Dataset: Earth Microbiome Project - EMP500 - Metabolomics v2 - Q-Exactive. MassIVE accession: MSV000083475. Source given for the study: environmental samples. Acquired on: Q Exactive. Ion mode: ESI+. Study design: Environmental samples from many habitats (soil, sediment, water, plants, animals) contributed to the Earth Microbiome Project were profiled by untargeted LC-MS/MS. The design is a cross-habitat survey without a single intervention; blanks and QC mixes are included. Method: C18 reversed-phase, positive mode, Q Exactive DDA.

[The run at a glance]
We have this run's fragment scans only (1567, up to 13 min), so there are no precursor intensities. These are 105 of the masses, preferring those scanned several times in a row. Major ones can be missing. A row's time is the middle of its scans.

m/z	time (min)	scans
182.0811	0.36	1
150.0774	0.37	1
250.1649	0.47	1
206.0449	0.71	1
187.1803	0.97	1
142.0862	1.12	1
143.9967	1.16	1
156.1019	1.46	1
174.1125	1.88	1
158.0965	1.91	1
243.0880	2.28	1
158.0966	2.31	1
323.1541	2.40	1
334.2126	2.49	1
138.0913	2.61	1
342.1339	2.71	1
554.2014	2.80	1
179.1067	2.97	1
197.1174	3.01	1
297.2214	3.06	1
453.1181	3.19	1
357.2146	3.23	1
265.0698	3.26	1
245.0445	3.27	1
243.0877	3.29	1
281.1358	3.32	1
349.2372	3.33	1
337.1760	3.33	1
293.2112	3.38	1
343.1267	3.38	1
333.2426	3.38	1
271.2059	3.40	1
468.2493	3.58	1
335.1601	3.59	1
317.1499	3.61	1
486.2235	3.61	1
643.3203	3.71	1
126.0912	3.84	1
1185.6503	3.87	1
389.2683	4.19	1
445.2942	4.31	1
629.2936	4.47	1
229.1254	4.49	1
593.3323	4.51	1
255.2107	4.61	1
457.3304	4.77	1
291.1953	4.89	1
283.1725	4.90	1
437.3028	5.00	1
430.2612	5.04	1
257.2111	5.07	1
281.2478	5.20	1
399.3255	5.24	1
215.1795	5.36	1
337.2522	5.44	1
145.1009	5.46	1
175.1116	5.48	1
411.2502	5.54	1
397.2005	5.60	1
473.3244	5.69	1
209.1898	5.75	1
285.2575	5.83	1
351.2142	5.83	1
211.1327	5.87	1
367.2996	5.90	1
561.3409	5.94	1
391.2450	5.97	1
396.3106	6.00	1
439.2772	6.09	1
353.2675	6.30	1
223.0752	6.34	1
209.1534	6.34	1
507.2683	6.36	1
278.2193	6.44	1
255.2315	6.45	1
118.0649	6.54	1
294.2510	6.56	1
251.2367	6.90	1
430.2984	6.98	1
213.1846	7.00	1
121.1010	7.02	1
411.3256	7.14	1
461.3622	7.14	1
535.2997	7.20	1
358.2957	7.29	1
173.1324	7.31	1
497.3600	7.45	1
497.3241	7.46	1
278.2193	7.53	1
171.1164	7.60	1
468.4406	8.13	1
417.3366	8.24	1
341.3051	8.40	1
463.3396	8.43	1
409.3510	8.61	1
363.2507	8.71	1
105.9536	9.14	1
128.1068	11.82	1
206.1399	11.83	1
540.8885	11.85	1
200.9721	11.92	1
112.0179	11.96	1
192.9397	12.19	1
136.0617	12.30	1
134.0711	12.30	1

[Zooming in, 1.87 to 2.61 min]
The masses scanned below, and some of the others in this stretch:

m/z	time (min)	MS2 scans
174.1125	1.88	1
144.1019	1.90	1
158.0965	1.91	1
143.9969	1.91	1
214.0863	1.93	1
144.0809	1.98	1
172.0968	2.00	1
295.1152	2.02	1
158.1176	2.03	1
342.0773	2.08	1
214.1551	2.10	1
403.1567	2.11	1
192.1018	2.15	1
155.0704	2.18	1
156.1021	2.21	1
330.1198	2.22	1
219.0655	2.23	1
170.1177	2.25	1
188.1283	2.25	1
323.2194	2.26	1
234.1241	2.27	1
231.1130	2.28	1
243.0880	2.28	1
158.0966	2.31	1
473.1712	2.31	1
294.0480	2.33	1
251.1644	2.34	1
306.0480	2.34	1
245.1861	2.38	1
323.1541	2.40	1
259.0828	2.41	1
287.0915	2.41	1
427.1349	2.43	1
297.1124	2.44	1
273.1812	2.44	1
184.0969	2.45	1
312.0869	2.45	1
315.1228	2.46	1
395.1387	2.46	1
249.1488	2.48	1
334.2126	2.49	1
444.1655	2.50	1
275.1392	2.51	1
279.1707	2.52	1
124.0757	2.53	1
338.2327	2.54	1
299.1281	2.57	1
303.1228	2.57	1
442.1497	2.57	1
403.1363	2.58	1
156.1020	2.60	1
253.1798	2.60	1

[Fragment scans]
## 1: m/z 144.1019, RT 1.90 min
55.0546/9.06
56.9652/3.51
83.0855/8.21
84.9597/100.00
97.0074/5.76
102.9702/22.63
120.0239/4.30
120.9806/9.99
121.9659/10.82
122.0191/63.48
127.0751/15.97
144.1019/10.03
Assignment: Mass differences fit NH3 to 127.0751. Ion formula probably C7H14NO2+. Some main peaks are unassigned, so the spectrum may be mixed.

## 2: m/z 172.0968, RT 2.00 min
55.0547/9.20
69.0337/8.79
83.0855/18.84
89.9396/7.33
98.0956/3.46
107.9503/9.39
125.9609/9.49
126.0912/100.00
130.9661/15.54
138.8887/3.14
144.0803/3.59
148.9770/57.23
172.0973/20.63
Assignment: Fragment formulas: 126.0912 C7H12NO+, 83.0855 C6H11+, 69.0337 C4H5O+, 55.0547 C4H7+. Ion C8H14NO3+, likely [M+H]+ of C8H13NO3; structure open.

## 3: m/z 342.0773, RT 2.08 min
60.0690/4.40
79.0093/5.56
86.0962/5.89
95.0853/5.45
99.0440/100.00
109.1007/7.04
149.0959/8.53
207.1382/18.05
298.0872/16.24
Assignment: Mass differences fit CO2 to 298.0872. Small ions: 149.0959 C10H13O+, 109.1007 C8H13+, 99.0440 C5H7O2+, 95.0853 C7H11+, 86.0962 C5H12N+. No formula scored well. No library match.

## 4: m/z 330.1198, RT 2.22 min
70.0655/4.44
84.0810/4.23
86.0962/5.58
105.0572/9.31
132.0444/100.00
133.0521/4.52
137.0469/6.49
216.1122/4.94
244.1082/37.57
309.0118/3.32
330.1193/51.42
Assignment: Small ions: 86.0962 C5H12N+. No formula scored well. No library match.

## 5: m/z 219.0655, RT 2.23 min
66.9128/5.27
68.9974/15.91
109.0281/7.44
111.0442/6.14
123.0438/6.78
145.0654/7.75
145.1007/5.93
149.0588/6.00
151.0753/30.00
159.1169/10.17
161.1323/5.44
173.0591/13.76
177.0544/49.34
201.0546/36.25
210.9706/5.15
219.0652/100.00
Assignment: Ion C12H11O4+, likely [M+H]+ of C12H10O4; structure open.
Structure candidates for C12H10O4 [M+H]+, most likely first:
- 4-(2,4-dihydroxyphenyl)benzene-1,3-diol, Oc1ccc(-c2ccc(O)cc2O)c(O)c1 (20%)
- 2-(3,5-dihydroxyphenyl)benzene-1,3-diol, Oc1cc(O)cc(-c2c(O)cccc2O)c1 (11%)
- 5-(3,5-dihydroxyphenyl)benzene-1,3-diol, Oc1cc(O)cc(-c2cc(O)cc(O)c2)c1 (8%)
- 2-(2,4-dihydroxyphenyl)benzene-1,3-diol, Oc1ccc(-c2c(O)cccc2O)c(O)c1 (4%)
- other (57%)

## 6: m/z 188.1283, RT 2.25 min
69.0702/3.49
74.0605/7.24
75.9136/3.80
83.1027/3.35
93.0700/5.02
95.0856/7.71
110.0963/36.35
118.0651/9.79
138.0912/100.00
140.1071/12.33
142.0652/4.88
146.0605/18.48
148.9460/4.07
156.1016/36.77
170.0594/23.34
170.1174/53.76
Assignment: Ion C9H18NO3+, likely [M+H]+ of C9H17NO3; structure open.

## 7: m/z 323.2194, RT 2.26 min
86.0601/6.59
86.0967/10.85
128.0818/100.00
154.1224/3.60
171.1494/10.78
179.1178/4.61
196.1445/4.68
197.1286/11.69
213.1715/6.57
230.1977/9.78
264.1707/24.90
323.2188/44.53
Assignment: Small ions: 171.1494 C9H19N2O+, 128.0818 C5H10N3O+, 86.0967 C5H12N+, 86.0601 C4H8NO+. Candidate ion formulas, none certain: C15H27N6O2+, score 0.47. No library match.

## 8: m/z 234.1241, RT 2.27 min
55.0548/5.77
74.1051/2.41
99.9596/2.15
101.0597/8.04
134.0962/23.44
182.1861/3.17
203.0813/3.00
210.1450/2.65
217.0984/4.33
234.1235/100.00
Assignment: Mass differences fit NH3 to 217.0984, CH5N to 203.0813. Candidate ion formulas, none certain: C12H16N3O2+, score 0.61. Top candidate: [M+H]+ of C12H15N3O2. Assuming C12H16N3O2+: assigned ions: 134.0962 C9H12N+, 101.0597 C5H9O2+. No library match.

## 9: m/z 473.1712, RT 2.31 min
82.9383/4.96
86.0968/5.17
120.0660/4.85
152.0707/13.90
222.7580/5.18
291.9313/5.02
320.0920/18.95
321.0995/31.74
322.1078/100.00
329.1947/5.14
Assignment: Small ions: 152.0707 C8H10NO2+, 86.0968 C5H12N+. Candidate ion formulas, none certain: C22H30N2NaO6S+, score 0.24. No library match.

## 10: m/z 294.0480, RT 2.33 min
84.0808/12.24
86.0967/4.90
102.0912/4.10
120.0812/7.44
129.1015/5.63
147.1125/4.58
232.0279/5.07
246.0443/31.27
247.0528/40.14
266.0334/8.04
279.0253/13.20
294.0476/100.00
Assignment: Mass differences fit CH4S to 246.0443. Small ions: 102.0912 C5H12NO+, 86.0967 C5H12N+, 84.0808 C5H10N+. Commonly read as 84.0808 (lysine or pipecolate immonium), though other structures fit. No formula scored well. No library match.

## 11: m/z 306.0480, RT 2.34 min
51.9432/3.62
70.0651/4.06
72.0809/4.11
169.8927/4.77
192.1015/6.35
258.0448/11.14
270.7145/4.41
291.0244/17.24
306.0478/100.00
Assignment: Mass differences fit CH4S to 258.0448. Small ions: 72.0809 C4H10N+, 70.0651 C4H8N+. Commonly read as 70.0651 (proline immonium), though other structures fit. No formula scored well. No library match.

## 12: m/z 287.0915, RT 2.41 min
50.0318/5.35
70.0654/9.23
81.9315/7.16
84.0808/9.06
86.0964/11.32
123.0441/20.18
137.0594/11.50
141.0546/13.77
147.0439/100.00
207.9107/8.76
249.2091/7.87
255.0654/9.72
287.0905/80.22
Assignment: Small ions: 141.0546 C7H9O3+, 123.0441 C7H7O2+, 86.0964 C5H12N+, 84.0808 C5H10N+, 70.0654 C4H8N+. No formula scored well. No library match.

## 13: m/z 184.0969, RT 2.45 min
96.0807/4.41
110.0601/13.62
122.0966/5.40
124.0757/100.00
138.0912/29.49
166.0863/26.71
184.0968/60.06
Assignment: Peaks explained: 138.0912 C8H12NO+, 124.0757 C7H10NO+. Ion C9H14NO3+, likely [M+H]+ of C9H13NO3; structure open.
Structure candidates for C9H13NO3 [M+H]+, most likely first:
- CC1(C)OC(=O)C2C(=O)NCCC21 (7%)
- O=C(O)CC12CCCN1C(=O)CC2 (in silico) (4%)
- other (89%)

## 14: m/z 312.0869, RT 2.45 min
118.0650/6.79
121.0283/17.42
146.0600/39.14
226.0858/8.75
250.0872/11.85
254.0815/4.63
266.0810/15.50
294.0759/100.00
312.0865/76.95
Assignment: The ion is C17H14NO5+.

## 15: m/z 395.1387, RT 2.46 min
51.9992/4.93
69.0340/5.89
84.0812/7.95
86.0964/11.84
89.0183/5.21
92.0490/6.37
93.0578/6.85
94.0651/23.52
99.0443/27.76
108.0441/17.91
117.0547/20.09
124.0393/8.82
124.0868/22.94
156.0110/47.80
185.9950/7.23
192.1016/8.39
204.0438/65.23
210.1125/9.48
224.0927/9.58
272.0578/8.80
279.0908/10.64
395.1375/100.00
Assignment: Ion C17H23N4O5S+, likely [M+H]+ of C17H22N4O5S; structure open. Likely class: Benzene and substituted derivatives. A better scan would help confirm this.
Structure candidates for C17H22N4O5S [M+H]+, most likely first:
- Cc1cc(C)nc(NS(=O)(=O)c2ccc(NC3CC(O)C(CO)O3)cc2)n1 (in silico) (14%)
- other (86%)

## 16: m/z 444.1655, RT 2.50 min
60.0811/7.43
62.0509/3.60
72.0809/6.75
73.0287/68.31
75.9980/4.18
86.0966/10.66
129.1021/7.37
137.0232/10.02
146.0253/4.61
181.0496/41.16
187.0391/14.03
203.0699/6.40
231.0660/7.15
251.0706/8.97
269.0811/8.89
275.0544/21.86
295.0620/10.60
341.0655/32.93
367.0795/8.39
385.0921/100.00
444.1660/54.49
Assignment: Mass differences fit C3H9N to 385.0921. Ion C23H26NO8+, likely [M]+ of C23H26NO8; structure open.
Structure candidates for C23H26NO8 [M]+, most likely first:
- C[N+](C)(C)CCOC(=O)C1C(C(=O)O)=Cc2cc(O)c(O)cc2C1c1ccc(O)c(O)c1 (in silico) (6%)
- C[N+](C)(C)CCOC(=O)C1C(=Cc2ccc(O)c(O)c2)C(=O)OC1c1ccc(O)c(O)c1 (in silico) (5%)
- C[N+](C)(C)CCOC(=O)C1c2c(C=CC(=O)O)ccc(O)c2OC1c1ccc(O)c(O)c1 (in silico) (3%)
- other (86%)

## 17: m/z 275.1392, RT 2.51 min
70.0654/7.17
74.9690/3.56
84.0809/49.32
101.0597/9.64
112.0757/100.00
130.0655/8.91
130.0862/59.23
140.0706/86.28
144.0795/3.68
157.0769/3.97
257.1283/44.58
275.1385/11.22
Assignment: Fragment formulas: 140.0706 C7H10NO2+, 130.0862 C6H12NO2+, 112.0757 C6H10NO+, 84.0809 C5H10N+. Ion C15H19N2O3+, likely [M+H]+ of C15H18N2O3; structure open.
Structure candidates for C15H18N2O3 [M+H]+, most likely first:
- O=C(O)CCCCNCC(=O)c1c[nH]c2ccccc12 (in silico) (10%)
- other (90%)

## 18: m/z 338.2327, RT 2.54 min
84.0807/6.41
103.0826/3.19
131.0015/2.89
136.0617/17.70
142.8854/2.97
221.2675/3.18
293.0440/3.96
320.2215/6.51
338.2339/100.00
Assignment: Mass differences fit H2O to 320.2215. Ion formula probably C19H32NO4+. A better scan would help confirm this.

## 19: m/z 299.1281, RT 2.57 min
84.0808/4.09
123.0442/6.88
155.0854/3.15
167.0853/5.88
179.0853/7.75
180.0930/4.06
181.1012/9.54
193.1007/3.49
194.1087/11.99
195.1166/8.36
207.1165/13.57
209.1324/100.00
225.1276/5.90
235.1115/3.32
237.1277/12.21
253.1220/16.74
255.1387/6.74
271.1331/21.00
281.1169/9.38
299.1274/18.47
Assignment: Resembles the [M+H-H2O]+ spectrum of Gibberellin A4&A7 (C=C1CC23CC1CCC2C12C=CC(O)C(C)(C(=O)O1)C2C3C(=O)O, m/z 313.1434); the precursor differs by -CH2. That gives C18H19O4+. The formula is firmer than the structure.

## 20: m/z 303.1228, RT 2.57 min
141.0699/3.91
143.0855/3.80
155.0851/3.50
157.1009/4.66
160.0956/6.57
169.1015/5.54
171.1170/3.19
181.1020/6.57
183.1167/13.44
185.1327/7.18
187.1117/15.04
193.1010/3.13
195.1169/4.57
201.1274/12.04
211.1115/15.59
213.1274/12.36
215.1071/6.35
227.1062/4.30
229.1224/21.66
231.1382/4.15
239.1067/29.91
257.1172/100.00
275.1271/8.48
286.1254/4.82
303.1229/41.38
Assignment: Fragments: 257.1172 C16H17O3+, 239.1067 C16H15O2+. The ion is C17H19O5+.

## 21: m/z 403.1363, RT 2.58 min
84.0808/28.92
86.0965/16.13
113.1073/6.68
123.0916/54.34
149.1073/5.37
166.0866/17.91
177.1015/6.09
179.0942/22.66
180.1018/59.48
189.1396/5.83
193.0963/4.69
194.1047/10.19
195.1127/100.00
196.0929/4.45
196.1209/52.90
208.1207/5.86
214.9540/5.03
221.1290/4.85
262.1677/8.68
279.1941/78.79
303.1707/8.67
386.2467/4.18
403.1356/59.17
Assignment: Small ions: 166.0866 C9H12NO2+, 123.0916 C7H11N2+, 113.1073 C6H13N2+, 86.0965 C5H12N+, 84.0808 C5H10N+. Commonly read as 86.0965 (leucine or isoleucine immonium), 84.0808 (lysine or pipecolate immonium), though other structures fit. No formula scored well. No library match.

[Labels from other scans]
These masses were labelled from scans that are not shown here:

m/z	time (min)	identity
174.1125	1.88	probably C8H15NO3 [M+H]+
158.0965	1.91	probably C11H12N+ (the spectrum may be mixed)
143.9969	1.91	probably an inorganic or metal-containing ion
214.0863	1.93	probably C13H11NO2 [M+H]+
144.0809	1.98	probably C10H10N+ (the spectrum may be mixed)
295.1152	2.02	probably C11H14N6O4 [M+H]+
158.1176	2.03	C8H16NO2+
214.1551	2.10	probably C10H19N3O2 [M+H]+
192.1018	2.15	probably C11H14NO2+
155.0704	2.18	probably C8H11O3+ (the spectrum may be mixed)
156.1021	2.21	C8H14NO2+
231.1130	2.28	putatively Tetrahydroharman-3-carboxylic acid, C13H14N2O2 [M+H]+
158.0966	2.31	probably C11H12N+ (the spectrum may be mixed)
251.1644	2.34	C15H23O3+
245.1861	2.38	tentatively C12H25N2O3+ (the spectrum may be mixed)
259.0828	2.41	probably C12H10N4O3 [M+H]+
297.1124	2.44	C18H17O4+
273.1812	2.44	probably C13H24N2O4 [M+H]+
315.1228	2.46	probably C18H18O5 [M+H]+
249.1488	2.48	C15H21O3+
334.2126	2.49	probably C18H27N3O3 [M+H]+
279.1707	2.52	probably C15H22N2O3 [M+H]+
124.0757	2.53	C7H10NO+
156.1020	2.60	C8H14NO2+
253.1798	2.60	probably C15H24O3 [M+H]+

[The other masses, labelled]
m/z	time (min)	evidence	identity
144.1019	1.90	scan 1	tentatively C7H14NO2+ (the spectrum may be mixed)
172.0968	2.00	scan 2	probably C8H13NO3 [M+H]+
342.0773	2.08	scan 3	unassigned
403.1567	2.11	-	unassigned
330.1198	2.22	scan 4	unassigned
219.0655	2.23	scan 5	probably C12H10O4 [M+H]+
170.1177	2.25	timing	probably [M+H-H2O]+ of the molecule that gives 188.1283 (C9H17NO3)
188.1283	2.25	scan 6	probably C9H17NO3 [M+H]+
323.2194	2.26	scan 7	unassigned
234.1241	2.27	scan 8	unassigned
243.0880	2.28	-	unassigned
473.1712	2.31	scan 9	unassigned
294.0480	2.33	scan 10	unassigned
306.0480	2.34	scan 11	unassigned
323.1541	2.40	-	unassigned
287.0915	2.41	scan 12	unassigned
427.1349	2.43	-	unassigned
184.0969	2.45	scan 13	probably C9H13NO3 [M+H]+
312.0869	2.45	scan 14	C17H14NO5+
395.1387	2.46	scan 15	probably C17H22N4O5S [M+H]+
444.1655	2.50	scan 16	probably C23H26NO8 [M]+
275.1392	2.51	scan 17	probably C15H18N2O3 [M+H]+
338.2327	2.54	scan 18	tentatively C19H32NO4+
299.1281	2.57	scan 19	C18H19O4+
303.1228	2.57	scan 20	C17H19O5+
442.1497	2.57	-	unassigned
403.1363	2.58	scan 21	unassigned

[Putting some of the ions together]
- At 2.25 min, 2 masses probably come from one molecule, C9H17NO3: 188.1283 [M+H]+ and 170.1177 [M+H-H2O]+.